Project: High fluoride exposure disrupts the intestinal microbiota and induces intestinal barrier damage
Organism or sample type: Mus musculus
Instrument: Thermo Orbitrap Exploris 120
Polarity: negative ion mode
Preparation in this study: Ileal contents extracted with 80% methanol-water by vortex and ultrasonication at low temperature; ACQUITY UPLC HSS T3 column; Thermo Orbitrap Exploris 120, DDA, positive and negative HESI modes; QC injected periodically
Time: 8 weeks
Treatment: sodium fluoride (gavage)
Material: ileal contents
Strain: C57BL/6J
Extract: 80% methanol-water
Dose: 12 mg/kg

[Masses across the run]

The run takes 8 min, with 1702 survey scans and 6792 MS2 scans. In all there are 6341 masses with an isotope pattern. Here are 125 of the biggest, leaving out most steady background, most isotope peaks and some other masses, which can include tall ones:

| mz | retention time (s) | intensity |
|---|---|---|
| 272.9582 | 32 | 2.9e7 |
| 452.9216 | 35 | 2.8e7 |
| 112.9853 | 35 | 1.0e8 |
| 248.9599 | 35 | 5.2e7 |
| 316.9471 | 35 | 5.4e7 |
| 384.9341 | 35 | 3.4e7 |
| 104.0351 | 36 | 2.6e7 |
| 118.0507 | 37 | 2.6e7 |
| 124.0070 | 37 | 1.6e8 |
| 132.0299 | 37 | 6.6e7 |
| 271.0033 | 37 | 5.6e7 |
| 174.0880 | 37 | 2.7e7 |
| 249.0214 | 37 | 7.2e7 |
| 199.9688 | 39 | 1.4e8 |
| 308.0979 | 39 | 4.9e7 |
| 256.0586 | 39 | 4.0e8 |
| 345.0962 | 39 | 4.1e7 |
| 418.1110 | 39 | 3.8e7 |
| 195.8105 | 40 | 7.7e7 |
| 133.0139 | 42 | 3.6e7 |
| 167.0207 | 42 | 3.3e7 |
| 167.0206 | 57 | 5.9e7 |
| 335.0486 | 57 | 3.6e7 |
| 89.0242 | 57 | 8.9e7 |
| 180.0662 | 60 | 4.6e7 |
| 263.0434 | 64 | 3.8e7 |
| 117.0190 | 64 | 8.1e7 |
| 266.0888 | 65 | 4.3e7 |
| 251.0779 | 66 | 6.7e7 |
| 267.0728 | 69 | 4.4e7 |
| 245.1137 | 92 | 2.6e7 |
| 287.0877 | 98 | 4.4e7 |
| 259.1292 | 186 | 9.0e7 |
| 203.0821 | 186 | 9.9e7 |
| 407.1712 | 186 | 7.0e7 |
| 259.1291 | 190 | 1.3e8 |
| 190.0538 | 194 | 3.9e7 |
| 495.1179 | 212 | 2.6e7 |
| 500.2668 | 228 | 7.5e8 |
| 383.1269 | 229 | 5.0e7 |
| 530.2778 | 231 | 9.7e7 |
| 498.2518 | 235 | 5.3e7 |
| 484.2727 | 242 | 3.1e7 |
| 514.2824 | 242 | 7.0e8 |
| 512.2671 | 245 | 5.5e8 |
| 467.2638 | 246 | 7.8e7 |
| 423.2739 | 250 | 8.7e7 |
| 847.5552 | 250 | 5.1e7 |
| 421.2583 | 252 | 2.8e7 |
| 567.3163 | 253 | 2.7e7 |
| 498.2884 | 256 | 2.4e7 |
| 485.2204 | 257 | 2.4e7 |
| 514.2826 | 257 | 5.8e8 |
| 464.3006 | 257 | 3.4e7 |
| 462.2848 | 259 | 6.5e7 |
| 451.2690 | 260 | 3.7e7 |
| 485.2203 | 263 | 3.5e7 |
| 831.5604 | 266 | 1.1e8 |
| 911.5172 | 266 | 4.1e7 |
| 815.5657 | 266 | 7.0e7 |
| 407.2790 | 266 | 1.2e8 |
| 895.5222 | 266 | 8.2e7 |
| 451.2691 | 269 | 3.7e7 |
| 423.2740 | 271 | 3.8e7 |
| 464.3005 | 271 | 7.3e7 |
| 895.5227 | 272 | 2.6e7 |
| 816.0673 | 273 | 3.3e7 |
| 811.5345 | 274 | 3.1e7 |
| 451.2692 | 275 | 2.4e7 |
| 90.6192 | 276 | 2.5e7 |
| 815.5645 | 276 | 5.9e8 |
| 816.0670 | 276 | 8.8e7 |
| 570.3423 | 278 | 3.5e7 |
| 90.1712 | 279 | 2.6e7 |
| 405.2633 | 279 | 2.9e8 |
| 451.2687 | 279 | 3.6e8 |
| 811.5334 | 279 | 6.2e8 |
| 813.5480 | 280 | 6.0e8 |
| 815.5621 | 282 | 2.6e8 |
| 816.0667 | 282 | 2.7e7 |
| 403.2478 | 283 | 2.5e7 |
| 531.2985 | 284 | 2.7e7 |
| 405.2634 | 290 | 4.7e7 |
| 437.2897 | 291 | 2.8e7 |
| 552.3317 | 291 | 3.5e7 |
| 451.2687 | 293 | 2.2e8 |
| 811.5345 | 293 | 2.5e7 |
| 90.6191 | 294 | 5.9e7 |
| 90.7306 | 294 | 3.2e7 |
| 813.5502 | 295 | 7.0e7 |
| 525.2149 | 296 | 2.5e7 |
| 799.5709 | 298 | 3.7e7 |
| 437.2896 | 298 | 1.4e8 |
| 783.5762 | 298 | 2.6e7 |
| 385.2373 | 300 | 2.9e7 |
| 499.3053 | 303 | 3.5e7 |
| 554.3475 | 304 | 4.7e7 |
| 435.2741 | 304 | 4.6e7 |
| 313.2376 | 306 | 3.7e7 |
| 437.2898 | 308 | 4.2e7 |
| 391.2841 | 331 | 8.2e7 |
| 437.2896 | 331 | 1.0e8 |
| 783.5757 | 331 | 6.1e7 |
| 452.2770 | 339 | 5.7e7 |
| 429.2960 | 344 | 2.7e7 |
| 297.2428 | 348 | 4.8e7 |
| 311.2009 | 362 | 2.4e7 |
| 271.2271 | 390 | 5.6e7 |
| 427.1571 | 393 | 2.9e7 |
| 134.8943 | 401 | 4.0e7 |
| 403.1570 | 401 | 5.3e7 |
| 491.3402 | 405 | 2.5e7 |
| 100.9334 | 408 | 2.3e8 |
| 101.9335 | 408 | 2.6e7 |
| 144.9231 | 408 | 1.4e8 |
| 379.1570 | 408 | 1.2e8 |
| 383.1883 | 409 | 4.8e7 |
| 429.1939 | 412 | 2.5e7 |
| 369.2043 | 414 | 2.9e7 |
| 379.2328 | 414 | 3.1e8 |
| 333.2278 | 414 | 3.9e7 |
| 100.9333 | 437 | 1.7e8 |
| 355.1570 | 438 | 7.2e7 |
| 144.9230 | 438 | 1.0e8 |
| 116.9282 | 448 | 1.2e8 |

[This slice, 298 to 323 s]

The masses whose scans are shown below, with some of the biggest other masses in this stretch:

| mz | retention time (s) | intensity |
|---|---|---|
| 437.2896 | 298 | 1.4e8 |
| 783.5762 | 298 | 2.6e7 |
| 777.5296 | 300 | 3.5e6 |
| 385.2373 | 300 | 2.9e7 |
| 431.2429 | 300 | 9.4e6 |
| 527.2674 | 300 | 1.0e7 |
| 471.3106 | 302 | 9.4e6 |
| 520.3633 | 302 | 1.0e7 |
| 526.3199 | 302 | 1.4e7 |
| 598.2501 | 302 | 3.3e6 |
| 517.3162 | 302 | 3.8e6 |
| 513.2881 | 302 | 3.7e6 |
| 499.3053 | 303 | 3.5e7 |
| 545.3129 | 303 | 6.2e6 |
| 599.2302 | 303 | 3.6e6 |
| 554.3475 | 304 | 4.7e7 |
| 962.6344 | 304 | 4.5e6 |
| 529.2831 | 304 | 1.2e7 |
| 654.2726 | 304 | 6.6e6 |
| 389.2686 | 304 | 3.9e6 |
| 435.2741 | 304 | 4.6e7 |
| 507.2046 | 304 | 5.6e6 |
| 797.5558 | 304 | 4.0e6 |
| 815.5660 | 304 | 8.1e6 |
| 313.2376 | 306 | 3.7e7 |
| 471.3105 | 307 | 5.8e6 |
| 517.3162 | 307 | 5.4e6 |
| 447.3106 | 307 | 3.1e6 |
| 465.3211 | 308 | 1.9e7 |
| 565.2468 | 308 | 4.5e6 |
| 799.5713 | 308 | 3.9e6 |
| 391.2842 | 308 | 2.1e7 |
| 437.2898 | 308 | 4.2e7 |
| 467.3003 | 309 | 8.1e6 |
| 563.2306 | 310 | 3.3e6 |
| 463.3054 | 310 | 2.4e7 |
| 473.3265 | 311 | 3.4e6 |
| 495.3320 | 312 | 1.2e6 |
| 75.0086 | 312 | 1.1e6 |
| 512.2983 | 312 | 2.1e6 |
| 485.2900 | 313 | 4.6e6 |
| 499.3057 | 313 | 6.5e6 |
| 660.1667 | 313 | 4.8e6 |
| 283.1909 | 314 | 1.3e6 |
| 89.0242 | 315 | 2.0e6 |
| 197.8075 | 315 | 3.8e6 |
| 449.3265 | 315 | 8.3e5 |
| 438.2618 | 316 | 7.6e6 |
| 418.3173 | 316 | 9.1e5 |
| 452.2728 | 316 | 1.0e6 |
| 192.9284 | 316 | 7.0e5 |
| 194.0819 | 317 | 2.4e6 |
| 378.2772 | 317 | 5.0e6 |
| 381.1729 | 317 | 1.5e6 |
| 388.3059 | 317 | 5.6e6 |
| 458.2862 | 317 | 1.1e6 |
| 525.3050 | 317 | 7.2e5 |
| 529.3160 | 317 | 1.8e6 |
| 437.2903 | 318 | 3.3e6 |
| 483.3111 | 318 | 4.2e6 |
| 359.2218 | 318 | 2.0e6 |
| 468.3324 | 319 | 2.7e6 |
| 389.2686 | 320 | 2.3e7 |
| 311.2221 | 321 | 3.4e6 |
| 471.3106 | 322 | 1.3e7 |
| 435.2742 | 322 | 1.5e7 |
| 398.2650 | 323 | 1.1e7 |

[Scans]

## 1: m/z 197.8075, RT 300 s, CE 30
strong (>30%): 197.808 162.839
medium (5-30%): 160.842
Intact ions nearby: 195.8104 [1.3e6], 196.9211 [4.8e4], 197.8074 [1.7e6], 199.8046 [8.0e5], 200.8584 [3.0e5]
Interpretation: Likely inorganic or metal-containing ion. Estimated probability 0.65.

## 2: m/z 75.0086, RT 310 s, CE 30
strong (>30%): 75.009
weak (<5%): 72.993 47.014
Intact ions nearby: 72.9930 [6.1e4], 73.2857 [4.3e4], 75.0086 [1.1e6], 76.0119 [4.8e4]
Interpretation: Composition C2H3O3-; not identified further. This scan alone may not settle the call.

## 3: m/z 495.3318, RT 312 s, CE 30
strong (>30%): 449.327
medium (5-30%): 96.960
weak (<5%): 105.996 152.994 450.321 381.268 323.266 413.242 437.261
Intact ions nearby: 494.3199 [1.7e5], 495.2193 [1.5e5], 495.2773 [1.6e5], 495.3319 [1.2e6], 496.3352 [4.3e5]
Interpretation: Composition C28H47O7-; not identified further. Estimated probability 0.97. Class: Steroids and steroid derivatives.
Assigned peaks: 449.327 C27H45O5-

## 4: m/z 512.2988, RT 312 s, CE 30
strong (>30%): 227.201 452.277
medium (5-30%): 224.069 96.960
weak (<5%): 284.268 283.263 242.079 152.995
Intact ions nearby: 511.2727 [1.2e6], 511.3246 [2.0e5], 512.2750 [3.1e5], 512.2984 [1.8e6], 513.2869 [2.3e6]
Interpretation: [M+HCOO]- of LPC 14:0, C22H46NO7P (rule-based lipid annotation).
Assigned peaks: 224.069 C7H15NO5P-; 227.201 C14H27O2-; 452.277 C21H43NO7P-

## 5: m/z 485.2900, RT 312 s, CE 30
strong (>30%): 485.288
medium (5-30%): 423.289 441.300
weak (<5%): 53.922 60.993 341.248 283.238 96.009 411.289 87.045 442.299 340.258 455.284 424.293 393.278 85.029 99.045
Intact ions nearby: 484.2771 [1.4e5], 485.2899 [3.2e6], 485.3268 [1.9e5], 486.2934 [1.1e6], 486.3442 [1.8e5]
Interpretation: Composition C29H41O6-; not identified further. Estimated probability 0.98.
Assigned peaks: 60.993 CHO3-; 341.248 C23H33O2-; 411.289 C27H39O3-; 423.289 C28H39O3-; 441.300 C28H41O4-; 485.288 C29H41O6- (precursor)

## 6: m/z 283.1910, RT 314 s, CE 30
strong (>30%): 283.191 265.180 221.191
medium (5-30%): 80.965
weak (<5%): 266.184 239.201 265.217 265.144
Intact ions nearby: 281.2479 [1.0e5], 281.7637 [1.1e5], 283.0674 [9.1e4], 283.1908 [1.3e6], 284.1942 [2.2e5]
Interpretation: Likely formula C16H28O4 ([M-H]-, ion C16H27O4-). Estimated probability 0.96. Class: Fatty Acyls.
Assigned peaks: 221.191 C15H25O-; 265.180 C16H25O3-; 283.191 C16H27O4- (precursor)

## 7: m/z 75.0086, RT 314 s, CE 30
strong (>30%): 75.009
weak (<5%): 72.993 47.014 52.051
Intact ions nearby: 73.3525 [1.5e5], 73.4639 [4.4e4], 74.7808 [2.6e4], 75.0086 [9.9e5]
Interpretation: Likely formula C2H4O3 ([M-H]-, ion C2H3O3-).

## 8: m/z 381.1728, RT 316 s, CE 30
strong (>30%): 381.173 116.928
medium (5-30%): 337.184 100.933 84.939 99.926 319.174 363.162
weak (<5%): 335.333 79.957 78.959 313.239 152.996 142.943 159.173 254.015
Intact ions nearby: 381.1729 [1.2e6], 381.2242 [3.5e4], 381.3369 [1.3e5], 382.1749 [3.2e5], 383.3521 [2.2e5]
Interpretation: Likely chromium adduct ion: CrC18H33O5-. Estimated probability 0.50.

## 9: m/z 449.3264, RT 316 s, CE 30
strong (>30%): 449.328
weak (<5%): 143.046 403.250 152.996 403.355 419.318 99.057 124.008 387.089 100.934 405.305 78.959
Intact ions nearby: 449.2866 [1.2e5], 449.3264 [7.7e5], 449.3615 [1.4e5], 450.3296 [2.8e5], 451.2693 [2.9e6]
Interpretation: Composition C27H45O5-; not identified further. This scan alone may not settle the call.

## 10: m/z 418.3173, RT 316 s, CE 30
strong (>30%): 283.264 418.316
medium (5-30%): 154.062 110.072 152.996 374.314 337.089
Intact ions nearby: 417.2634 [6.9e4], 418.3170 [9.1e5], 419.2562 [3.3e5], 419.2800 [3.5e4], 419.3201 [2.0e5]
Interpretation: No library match. Formula candidates: C22H44NO6-, score 0.13.

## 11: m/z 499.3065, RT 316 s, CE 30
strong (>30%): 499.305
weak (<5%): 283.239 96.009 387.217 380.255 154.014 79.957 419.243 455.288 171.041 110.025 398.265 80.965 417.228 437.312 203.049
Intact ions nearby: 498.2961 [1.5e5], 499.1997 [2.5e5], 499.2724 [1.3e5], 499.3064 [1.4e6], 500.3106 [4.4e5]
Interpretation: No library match. No formula scored well.

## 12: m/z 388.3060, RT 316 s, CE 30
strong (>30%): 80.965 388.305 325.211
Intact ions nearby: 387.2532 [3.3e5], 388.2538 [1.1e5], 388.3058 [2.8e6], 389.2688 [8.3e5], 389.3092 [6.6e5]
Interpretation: Composition C21H42NO5-; not identified further. This scan alone may not settle the call.

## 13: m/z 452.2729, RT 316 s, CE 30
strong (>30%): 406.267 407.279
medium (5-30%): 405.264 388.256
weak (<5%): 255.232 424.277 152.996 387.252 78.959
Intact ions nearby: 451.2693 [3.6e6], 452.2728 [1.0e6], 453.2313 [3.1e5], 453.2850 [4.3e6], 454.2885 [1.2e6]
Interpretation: Composition C25H39O7-; not identified further. What was isolated is the M+1 isotope of that ion.

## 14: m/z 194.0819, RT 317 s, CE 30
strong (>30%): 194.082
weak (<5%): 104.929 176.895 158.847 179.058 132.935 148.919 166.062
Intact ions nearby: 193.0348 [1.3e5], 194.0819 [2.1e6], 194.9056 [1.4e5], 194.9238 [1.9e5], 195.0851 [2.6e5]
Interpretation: Likely inorganic or metal-containing ion. Estimated probability 0.80.

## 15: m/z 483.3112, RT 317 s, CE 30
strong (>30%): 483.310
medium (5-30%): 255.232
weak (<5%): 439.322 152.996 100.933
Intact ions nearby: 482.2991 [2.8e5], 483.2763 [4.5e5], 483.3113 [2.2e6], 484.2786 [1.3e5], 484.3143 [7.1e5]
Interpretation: Likely formula C30H44O5 ([M-H]-, ion C30H43O5-). Another ion of the same compound would help confirm this. Estimated probability 0.73.
Assigned peaks: 255.232 C16H31O2-; 439.322 C29H43O3-; 483.310 C30H43O5- (precursor)

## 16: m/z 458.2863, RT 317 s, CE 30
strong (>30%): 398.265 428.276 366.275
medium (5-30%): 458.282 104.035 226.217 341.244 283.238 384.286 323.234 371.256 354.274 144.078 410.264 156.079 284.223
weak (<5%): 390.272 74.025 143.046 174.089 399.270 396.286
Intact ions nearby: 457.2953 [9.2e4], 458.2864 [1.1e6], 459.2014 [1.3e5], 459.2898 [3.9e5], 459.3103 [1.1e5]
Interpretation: Composition C22H40N3O7-; not identified further. Estimated probability 1.00. Class: Polypeptides.
Assigned peaks: 104.035 C3H6NO3-; 226.217 C14H28NO-; 283.238 C16H31N2O2-; 284.223 C16H30NO3-; 323.234 C18H31N2O3-; 341.244 C18H33N2O4-; 354.274 C19H36N3O3-; 366.275 C20H36N3O3-; 384.286 C20H38N3O4-; 398.265 C20H36N3O5-; 410.264 C21H36N3O5-; 428.276 C21H38N3O6-; 458.282 C22H40N3O7- (precursor)

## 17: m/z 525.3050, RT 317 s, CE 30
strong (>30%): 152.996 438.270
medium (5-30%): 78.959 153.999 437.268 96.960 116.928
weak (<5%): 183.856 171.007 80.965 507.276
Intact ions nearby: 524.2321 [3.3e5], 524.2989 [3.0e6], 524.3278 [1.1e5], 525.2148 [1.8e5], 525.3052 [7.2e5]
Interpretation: Best ion formula, uncertain: C28H45O9-. Another ion of the same compound would help confirm this. Some main peaks are unassigned, so the spectrum may be mixed.

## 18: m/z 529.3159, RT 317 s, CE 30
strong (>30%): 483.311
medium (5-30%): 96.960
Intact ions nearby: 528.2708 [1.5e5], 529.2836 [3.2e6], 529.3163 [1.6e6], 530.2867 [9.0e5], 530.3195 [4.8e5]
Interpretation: Comes out with scan 15, and the two masses fit one molecule, C30H44O5, as [M-H]- there and [M+HCOO]- here. So this ion is probably C31H45O7-.
Assigned peaks: 483.311 C30H43O5-

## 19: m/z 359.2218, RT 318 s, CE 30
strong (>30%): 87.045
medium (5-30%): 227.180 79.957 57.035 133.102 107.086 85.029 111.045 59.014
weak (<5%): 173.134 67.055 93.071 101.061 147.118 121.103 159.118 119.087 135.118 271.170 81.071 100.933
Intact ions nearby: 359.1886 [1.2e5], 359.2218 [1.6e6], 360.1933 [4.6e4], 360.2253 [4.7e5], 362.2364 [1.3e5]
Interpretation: A weak lead: FA 22:6;O2, C22H32O4, [M-H]-. Estimated probability 0.59.
Assigned peaks: 57.035 C3H5O-; 59.014 C2H3O2-; 67.055 C5H7-; 85.029 C4H5O2-; 87.045 C4H7O2-; 93.071 C7H9-; 101.061 C5H9O2-; 107.086 C8H11-; 111.045 C6H7O2-; 133.102 C10H13-; 147.118 C11H15-; 173.134 C13H17-; 227.180 C17H23-

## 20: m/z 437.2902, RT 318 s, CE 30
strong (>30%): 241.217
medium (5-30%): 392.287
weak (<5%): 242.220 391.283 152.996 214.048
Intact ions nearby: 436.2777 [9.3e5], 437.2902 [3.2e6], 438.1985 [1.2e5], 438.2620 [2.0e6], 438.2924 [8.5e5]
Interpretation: Composition C25H41O6-; not identified further. Estimated probability 0.98. Class: Steroids and steroid derivatives. This scan alone may not settle the call.
Assigned peaks: 241.217 C15H29O2-

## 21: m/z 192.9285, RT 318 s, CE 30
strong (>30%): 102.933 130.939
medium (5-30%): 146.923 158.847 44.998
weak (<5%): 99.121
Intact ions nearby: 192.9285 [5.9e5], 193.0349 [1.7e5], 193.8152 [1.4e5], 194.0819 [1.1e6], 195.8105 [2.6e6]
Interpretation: Likely inorganic or metal-containing ion. Estimated probability 0.80.

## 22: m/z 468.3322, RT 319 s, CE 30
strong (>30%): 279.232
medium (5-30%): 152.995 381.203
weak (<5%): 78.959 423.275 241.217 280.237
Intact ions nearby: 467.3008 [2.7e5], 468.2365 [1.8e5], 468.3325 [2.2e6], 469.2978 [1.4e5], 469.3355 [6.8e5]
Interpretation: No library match. Formula candidates: C26H46NO6-, score 0.92.

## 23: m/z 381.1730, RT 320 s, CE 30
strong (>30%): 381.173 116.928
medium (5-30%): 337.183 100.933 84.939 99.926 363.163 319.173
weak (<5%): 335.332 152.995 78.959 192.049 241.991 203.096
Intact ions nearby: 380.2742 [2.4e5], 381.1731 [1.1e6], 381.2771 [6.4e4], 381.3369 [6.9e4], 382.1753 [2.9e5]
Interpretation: Likely chromium adduct ion: CrC18H33O5-. Estimated probability 0.50.

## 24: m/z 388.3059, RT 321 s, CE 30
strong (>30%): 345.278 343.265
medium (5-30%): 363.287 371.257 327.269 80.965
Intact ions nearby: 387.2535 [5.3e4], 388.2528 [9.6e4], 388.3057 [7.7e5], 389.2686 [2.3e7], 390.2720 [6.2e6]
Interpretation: Composition C21H42NO5-; not identified further. This scan alone may not settle the call.

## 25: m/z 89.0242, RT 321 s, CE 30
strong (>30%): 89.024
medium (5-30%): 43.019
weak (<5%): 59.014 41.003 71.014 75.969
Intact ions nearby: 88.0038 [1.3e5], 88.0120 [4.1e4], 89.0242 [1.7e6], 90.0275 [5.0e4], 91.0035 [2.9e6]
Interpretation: Composition C3H5O3-; not identified further. Estimated probability 1.00.
Assigned peaks: 41.003 C2HO-; 43.019 C2H3O-; 59.014 C2H3O2-; 71.014 C3H3O2-; 89.024 C3H5O3- (precursor)

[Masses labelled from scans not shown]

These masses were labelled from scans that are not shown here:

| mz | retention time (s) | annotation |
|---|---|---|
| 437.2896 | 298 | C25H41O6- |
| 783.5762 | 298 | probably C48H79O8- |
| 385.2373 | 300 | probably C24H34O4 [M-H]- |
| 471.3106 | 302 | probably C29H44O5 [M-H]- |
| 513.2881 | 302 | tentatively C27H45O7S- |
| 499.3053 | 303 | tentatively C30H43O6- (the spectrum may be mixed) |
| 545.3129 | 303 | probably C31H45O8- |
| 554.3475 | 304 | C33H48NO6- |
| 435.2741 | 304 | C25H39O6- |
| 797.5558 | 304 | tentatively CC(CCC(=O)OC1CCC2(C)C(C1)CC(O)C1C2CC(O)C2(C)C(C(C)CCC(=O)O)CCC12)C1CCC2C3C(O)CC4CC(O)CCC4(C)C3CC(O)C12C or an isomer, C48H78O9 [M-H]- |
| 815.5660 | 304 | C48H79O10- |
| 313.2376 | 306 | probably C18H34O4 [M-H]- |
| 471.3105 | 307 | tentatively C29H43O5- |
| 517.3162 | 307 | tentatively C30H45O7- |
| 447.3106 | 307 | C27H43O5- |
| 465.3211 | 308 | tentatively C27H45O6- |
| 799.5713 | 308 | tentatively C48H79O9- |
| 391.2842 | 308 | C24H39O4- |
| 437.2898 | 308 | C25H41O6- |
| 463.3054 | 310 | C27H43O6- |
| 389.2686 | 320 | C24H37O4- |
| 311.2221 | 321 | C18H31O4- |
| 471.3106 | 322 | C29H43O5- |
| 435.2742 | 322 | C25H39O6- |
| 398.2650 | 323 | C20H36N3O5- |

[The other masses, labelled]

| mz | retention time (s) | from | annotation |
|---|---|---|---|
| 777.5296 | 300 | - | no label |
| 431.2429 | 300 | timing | probably [M+HCOO]- of the molecule that gives 385.2373 (C24H34O4) |
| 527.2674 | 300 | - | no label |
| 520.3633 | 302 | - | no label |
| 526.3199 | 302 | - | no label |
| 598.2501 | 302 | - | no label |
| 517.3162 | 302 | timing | probably [M+HCOO]- of the molecule that gives 471.3106 (C29H44O5) |
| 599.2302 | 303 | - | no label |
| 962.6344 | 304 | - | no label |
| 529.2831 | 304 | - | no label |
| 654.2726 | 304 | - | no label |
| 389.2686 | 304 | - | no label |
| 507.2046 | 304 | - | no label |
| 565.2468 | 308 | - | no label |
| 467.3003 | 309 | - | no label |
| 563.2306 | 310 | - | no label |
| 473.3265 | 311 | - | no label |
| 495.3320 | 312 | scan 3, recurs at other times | C28H47O7- (perhaps background, or a peak's tail) |
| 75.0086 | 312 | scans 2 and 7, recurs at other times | probably C2H4O3 [M-H]- (perhaps background, or a peak's tail) |
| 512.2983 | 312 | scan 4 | LPC 14:0, C22H46NO7P [M+HCOO]- |
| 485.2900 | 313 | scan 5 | C29H41O6- |
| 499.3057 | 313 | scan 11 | no label |
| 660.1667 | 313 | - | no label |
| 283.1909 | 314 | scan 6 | probably C16H28O4 [M-H]- |
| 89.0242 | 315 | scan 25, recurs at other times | C3H5O3- (perhaps background, or a peak's tail) |
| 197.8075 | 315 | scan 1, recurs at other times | probably an inorganic or metal-containing ion (perhaps background, or a peak's tail) |
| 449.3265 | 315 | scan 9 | probably C27H45O5- |
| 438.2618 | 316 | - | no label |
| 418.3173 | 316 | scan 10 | no label |
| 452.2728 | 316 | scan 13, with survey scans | probably an isotope peak of 451.2693 |
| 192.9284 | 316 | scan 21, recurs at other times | probably an inorganic or metal-containing ion (perhaps background, or a peak's tail) |
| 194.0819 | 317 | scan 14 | probably an inorganic or metal-containing ion |
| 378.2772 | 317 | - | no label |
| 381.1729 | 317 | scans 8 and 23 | probably a chromium adduct ion |
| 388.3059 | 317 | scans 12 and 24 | probably C21H42NO5- |
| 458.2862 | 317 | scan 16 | C22H40N3O7- |
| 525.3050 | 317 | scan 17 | tentatively C28H45O9- (the spectrum may be mixed) |
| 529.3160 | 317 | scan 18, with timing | probably [M+HCOO]- of the molecule that gives 483.3111 (C30H44O5) |
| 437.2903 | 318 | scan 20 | probably C25H41O6- |
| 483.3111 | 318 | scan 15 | probably C30H44O5 [M-H]- |
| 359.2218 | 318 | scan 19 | tentatively FA 22:6;O2, C22H32O4 [M-H]- |
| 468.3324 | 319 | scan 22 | no label |

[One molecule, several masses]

- At 300 s, 2 masses probably come from one molecule, C24H34O4: 385.2373 [M-H]- and 431.2429 [M+HCOO]-.
- At 302 s, 2 masses probably come from one molecule, C29H44O5: 471.3106 [M-H]- and 517.3162 [M+HCOO]-.
- At 318 s, 2 masses probably come from one molecule, C30H44O5: 483.3111 [M-H]- and 529.3160 [M+HCOO]-.